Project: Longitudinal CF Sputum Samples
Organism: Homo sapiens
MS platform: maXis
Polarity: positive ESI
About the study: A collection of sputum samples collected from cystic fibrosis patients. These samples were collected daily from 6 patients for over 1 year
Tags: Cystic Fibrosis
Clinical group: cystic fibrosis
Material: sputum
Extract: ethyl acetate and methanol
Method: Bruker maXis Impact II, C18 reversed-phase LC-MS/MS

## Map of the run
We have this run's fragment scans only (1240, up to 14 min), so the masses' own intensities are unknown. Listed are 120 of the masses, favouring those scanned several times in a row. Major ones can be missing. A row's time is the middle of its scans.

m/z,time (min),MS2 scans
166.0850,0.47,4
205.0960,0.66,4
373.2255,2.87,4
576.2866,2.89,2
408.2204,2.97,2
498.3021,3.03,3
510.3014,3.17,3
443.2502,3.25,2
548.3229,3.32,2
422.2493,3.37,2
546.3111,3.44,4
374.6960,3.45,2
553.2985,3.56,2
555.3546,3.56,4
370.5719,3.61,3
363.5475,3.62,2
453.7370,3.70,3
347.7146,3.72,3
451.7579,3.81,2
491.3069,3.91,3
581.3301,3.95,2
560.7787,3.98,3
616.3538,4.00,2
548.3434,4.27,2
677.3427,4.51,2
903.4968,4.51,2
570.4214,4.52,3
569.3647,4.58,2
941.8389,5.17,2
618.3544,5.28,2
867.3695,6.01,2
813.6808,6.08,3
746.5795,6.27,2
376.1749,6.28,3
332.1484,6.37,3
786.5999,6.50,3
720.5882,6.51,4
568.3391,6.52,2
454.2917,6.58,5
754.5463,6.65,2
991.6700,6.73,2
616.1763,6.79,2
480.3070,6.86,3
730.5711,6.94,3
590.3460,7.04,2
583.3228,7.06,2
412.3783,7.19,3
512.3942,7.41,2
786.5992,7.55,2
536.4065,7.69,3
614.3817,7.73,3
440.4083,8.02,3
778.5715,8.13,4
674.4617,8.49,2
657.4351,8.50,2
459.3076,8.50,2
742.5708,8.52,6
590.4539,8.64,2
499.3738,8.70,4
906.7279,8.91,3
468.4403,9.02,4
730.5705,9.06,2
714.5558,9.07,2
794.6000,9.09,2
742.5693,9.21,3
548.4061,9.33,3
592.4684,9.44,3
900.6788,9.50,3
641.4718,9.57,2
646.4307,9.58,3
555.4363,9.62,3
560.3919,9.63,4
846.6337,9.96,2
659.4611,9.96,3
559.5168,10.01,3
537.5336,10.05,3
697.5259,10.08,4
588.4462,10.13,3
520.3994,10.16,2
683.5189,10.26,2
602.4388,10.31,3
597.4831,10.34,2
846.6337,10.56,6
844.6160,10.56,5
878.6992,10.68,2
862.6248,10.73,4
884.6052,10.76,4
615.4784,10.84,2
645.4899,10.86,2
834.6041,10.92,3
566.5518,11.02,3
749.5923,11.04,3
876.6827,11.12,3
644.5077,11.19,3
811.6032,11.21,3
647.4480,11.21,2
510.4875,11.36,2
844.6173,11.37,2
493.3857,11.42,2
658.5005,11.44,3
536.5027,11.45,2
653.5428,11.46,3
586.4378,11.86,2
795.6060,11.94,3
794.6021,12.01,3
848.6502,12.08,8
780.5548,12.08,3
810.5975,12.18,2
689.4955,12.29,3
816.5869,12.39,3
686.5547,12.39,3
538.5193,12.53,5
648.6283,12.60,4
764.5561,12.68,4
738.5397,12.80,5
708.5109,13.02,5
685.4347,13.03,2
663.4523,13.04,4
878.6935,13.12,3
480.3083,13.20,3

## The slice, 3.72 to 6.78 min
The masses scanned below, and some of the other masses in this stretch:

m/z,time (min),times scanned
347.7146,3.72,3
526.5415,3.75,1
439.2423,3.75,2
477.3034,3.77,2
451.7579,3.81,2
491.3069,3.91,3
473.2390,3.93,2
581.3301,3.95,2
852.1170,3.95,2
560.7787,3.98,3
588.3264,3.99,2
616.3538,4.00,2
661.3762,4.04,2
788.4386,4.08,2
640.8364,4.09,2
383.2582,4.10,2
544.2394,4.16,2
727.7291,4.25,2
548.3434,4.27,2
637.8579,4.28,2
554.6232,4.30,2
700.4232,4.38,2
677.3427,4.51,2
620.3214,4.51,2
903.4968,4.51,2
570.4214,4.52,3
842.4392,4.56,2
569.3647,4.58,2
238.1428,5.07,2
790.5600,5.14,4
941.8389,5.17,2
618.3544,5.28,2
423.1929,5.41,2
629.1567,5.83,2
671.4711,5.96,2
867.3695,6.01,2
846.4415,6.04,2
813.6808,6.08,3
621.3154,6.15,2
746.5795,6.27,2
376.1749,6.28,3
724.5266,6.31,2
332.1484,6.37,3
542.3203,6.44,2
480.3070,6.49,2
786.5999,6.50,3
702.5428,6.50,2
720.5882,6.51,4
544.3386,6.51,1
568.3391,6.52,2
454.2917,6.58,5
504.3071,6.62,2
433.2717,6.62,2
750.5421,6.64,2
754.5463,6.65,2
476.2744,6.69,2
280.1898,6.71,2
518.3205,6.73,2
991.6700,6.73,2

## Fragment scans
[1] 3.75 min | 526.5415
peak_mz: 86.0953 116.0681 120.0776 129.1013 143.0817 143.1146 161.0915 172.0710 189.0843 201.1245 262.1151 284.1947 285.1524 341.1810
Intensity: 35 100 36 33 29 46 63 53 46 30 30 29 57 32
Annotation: By mass alone: 129.1013 C6H13N2O+, 86.0953 C5H12N+.

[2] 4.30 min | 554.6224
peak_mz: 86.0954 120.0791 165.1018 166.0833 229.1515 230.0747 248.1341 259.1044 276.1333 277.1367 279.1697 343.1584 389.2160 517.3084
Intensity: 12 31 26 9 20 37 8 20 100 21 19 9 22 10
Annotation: By mass alone: 120.0791 C8H10N+, 86.0954 C5H12N+.

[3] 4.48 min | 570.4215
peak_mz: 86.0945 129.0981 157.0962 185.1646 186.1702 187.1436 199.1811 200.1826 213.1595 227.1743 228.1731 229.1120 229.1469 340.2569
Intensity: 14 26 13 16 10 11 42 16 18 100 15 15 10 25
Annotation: Ion formula probably C29H56N5O6+.
Peaks: 340.2569 C18H34N3O3+; 229.1120 C5H17N4O6+; 228.1731 C16H22N+; 227.1743 C12H23N2O2+; 187.1436 C9H19N2O2+; 186.1702 C8H20N5+; 157.0962 C7H13N2O2+

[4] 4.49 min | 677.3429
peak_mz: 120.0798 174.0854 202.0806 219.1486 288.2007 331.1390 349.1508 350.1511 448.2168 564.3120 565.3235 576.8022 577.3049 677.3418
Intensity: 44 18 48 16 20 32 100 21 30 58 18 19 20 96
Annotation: By mass alone: 174.0854 C6H12N3O3+, 120.0798 C8H10N+.

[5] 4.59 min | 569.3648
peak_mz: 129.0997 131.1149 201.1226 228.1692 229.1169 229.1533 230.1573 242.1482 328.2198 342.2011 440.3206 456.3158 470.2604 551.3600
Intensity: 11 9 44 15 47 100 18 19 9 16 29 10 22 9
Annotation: Ion formula probably C27H49N6O7+. A better scan would help confirm this.
Peaks: 456.3158 C22H42N5O5+ loss of C5H7NO2; 440.3206 C22H42N5O4+ loss of C5H7NO3; 328.2198 C16H30N3O4+; 242.1482 C11H20N3O3+; 229.1533 C11H21N2O3+; 228.1692 C11H22N3O2+; 201.1226 C9H17N2O3+

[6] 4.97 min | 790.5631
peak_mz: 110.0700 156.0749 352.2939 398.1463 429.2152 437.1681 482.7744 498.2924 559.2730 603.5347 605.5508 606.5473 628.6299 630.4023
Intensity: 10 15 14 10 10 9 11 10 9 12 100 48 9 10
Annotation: By mass alone: 156.0749 C6H10N3O2+, 110.0700 C5H8N3+.

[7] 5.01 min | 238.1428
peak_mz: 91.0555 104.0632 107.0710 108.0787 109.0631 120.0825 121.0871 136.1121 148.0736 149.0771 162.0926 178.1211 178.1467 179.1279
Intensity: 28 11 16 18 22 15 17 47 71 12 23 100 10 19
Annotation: Ion formula probably C13H20NO3+. A better scan would help confirm this.

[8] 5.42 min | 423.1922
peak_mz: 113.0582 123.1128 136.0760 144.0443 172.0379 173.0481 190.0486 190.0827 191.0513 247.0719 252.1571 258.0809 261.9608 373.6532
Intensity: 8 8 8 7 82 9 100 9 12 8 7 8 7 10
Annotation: Ion formula probably C24H27N2O5+. A better scan would help confirm this.
Peaks: 252.1571 C14H22NO3+ loss of C10H5NO2; 190.0486 C10H8NO3+; 172.0379 C10H6NO2+; 144.0443 C9H6NO+; 113.0582 C6H9O2+

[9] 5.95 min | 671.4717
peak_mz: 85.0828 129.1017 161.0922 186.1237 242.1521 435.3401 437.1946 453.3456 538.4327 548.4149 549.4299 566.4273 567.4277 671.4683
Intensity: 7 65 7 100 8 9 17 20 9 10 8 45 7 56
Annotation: Ion C33H63N6O8+, likely [M+H]+ of C33H62N6O8; structure open.
Peaks: 671.4683 C33H63N6O8+ precursor; 548.4149 C30H54N5O4+ loss of C3H9NO4; 242.1521 C16H20NO+; 129.1017 C6H13N2O+

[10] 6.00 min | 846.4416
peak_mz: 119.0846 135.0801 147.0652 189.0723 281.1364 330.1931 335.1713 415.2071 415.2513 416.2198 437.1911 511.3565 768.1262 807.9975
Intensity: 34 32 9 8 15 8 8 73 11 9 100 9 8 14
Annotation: Ion formula probably C48H64NO12+. Another ion of the same compound would help confirm this.
Peaks: 437.1911 C26H29O6+; 416.2198 C27H30NO3+; 415.2513 C18H39O10+; 415.2071 C24H31O6+; 281.1364 C15H21O5+; 147.0652 C6H11O4+; 135.0801 C9H11O+; 119.0846 C9H11+

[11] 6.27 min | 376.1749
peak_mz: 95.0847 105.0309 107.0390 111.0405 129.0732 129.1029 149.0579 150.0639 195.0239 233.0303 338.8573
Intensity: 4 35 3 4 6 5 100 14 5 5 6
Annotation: [M+NH4]+ of C20H22O6, probably Triethylene glycol dibenzoate, O=C(OCCOCCOCCOC(=O)c1ccccc1)c1ccccc1. Class: Benzene and substituted derivatives. A better scan would help confirm this.
Possible structures for C20H22O6 [M+NH4]+ (probability): Triethylene glycol dibenzoate, O=C(OCCOCCOCCOC(=O)c1ccccc1)c1ccccc1 90%; other 10%
Peaks: 149.0579 C9H9O2+ (*CCOC(=O)c1ccccc1)

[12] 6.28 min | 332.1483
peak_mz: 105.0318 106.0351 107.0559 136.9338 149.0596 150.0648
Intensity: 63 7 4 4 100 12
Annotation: Diethylene glycol dibenzoate, O=C(OCCOCCOC(=O)c1ccccc1)c1ccccc1; C18H18O5, [M+NH4]+. No standard was run. Class: Benzene and substituted derivatives. A better scan would help confirm this.
Possible structures for C18H18O5 [M+NH4]+ (probability): Diethylene glycol dibenzoate, O=C(OCCOCCOC(=O)c1ccccc1)c1ccccc1 91%; other 9%
Peaks: 149.0596 C9H9O2+ (*CCOC(=O)c1ccccc1); 105.0318 C7H5O+ benzoyl

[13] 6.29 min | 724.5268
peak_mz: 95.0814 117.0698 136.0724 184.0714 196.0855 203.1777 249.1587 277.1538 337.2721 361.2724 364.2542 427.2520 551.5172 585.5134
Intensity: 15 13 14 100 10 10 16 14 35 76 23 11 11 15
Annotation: Ion formula probably C41H75NO7P+. Class: Glycerophospholipids.
Peaks: 551.5172 C39H67O+ loss of C2H8NO6P; 361.2724 C23H37O3+; 337.2721 C21H37O3+; 277.1538 C13H26O4P+; 249.1587 C12H26O3P+; 203.1777 C15H23+; 117.0698 C9H9+

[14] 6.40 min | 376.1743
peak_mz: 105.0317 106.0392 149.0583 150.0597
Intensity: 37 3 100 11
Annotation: [M+NH4]+ of C20H22O6, probably Triethylene glycol dibenzoate, O=C(OCCOCCOCCOC(=O)c1ccccc1)c1ccccc1. Class: Benzene and substituted derivatives. A better scan would help confirm this.
Possible structures for C20H22O6 [M+NH4]+ (probability): Triethylene glycol dibenzoate, O=C(OCCOCCOCCOC(=O)c1ccccc1)c1ccccc1 90%; other 10%
Peaks: 149.0583 C9H9O2+ (*CCOC(=O)c1ccccc1)

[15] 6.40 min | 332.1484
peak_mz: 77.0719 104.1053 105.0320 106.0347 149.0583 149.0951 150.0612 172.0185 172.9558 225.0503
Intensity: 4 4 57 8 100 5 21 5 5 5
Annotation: Diethylene glycol dibenzoate, O=C(OCCOCCOC(=O)c1ccccc1)c1ccccc1; C18H18O5, [M+NH4]+. No standard was run. Class: Benzene and substituted derivatives. A better scan would help confirm this.
Possible structures for C18H18O5 [M+NH4]+ (probability): Diethylene glycol dibenzoate, O=C(OCCOCCOC(=O)c1ccccc1)c1ccccc1 91%; other 9%
Peaks: 149.0951 C10H13O+ loss of C8H9NO4; 149.0583 C9H9O2+ (*CCOC(=O)c1ccccc1); 105.0320 C7H5O+ benzoyl

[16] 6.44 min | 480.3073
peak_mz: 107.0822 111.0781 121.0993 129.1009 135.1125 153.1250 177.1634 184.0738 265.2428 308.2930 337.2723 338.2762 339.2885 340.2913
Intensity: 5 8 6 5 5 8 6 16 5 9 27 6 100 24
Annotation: Composition C23H47NO7P+; not identified further. Class: Glycerophospholipids. A better scan would help confirm this.
Peaks: 339.2885 C21H39O3+ loss of C2H8NO4P; 337.2723 C21H37O3+; 308.2930 C20H38NO+ loss of C3H9O6P; 177.1634 C13H21+

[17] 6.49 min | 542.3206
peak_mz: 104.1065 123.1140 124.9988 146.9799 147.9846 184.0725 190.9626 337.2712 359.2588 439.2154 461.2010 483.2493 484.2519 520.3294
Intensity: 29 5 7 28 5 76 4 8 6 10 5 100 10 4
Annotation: Composition C26H50NNaO7P+; not identified further. Class: Glycerophospholipids.
Peaks: 337.2712 C21H37O3+; 146.9799 C2H5NaO4P+; 104.1065 C5H14NO+

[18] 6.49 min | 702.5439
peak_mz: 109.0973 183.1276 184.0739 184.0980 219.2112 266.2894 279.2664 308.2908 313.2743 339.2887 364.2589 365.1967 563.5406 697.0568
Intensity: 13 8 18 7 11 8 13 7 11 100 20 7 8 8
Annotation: Ion C39H77NO7P+, likely [M+H]+ of C39H76NO7P; structure open. Class: Glycerophospholipids.
Peaks: 364.2589 C18H39NO4P+; 339.2887 C21H39O3+; 313.2743 C22H35N+•; 279.2664 C19H35O+

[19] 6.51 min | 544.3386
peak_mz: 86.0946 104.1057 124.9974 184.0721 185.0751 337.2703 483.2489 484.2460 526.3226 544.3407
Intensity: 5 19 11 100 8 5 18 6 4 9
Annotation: Ion C28H51NO7P+, likely [M+H]+ of C28H50NO7P; structure open. Class: Glycerophospholipids. A better scan would help confirm this.
Peaks: 544.3407 C28H51NO7P+ precursor; 337.2703 C21H37O3+; 104.1057 C5H14NO+

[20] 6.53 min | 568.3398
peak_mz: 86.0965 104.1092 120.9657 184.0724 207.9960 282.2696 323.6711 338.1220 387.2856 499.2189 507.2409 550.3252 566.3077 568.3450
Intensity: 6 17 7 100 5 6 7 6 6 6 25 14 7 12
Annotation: Probably LPC 22:6, C30H50NO7P, as [M+H]+.
Peaks: 550.3252 C30H49NO6P+ loss of H2O; 387.2856 C25H39O3+ loss of C5H12NO4P; 86.0965 C5H12N+

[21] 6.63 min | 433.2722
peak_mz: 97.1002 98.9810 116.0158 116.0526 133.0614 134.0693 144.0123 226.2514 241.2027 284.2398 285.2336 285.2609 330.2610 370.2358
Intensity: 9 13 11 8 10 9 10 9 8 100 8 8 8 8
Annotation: Tentative formulas, best first: C21H41N2O5S+, score 0.09. By mass alone: 97.1002 C7H13+.

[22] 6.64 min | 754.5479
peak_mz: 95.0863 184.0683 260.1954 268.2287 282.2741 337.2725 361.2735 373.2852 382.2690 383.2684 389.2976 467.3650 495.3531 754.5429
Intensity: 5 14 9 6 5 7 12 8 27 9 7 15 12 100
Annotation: Unassigned.

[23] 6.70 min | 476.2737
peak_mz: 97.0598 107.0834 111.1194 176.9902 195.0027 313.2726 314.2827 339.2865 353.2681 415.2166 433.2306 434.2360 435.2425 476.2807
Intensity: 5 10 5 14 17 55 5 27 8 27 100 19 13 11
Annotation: A weak lead: LPE 16:0, C21H44NO7P, [M+Na]+. A better scan would help confirm this.
Peaks: 433.2306 C19H39NaO7P+ loss of C2H5N; 339.2865 C19H40NaO3+ loss of C2H4NO4P; 313.2726 C19H37O3+ loss of C2H7NNaO4P; 176.9902 C3H7NaO5P+

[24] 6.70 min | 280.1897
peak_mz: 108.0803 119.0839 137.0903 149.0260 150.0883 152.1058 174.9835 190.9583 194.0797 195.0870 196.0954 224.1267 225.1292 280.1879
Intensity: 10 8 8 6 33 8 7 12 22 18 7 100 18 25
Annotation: Ion C16H26NO3+, likely [M+H]+ of C16H25NO3; structure open.
Peaks: 280.1879 C16H26NO3+ precursor; 224.1267 C12H18NO3+ loss of C4H8; 196.0954 C10H14NO3+ loss of C6H12; 195.0870 C10H13NO3+•; 194.0797 C10H12NO3+ loss of C6H14; 152.1058 C9H14NO+ loss of C7H12O2; 119.0839 C9H11+ loss of C7H15NO3; 108.0803 C7H10N+ loss of C9H16O3

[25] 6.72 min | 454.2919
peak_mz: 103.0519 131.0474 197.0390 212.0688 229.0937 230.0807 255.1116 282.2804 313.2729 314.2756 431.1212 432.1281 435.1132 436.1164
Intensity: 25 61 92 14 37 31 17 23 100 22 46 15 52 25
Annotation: LPE 16:0, C21H44NO7P, [M+H]+; lysophosphatidylethanolamine by its class-specific fragments.
Peaks: 313.2729 C19H37O3+ loss of C2H8NO4P; 131.0474 C9H7O+

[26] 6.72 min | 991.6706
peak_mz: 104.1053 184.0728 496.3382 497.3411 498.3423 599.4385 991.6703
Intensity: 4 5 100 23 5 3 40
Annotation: Composition C48H101N2O14P2+; not identified further. Class: Glycerophospholipids.

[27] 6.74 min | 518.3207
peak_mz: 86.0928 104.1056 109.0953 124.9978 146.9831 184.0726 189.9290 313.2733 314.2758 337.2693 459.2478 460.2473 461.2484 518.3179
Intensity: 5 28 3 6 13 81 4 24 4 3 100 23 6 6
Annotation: Composition C24H50NNaO7P+; not identified further. Class: Glycerophospholipids. A better scan would help confirm this.
Peaks: 518.3179 C24H50NNaO7P+ precursor; 313.2733 C19H37O3+; 146.9831 C4H4O4P+; 104.1056 C5H14NO+

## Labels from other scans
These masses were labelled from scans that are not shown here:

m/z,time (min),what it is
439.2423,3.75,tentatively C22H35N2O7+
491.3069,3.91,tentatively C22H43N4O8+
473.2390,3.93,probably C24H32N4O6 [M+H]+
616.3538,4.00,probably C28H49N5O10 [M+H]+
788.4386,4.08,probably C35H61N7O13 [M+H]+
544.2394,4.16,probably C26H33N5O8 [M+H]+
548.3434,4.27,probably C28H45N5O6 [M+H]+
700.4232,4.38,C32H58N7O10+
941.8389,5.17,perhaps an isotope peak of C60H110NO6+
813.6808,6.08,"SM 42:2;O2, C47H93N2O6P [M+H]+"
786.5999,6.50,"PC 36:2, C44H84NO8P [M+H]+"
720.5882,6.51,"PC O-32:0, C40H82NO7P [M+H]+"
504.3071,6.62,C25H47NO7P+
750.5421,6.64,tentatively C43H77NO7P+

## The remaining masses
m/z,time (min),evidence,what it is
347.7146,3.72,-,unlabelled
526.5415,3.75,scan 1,unlabelled
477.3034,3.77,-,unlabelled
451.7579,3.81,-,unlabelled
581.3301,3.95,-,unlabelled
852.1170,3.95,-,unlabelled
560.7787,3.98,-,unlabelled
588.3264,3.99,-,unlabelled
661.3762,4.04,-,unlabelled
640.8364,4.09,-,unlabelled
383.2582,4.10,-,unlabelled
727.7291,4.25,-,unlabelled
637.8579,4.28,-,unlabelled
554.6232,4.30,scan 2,unlabelled
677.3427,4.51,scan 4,unlabelled
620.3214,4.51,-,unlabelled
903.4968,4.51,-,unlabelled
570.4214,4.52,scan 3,tentatively C29H56N5O6+
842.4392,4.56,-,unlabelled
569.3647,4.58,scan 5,tentatively C27H49N6O7+
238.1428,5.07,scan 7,tentatively C13H20NO3+
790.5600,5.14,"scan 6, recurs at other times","unlabelled (perhaps background, or a peak's tail)"
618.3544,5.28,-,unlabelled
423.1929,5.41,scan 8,tentatively C24H27N2O5+
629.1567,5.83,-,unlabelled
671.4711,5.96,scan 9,probably C33H62N6O8 [M+H]+
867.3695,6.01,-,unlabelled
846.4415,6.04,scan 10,tentatively C48H64NO12+
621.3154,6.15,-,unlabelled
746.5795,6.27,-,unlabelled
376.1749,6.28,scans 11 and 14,"likely Triethylene glycol dibenzoate, C20H22O6 [M+NH4]+, usually a lab contaminant"
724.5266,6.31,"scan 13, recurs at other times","tentatively C41H75NO7P+ (perhaps background, or a peak's tail)"
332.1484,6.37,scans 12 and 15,"likely Diethylene glycol dibenzoate, C18H18O5 [M+NH4]+, usually a lab contaminant"
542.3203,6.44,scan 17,C26H50NNaO7P+
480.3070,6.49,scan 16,probably C23H47NO7P+
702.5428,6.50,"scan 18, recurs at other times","probably C39H76NO7P [M+H]+ (perhaps background, or a peak's tail)"
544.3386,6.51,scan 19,probably C28H50NO7P [M+H]+
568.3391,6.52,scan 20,"likely LPC 22:6, C30H50NO7P [M+H]+"
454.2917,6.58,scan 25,"LPE 16:0, C21H44NO7P [M+H]+"
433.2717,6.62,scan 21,unlabelled
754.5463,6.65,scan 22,unlabelled
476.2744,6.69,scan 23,"tentatively LPE 16:0, C21H44NO7P [M+Na]+"
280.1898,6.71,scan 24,probably C16H25NO3 [M+H]+
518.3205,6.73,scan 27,probably C24H50NNaO7P+
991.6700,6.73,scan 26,C48H101N2O14P2+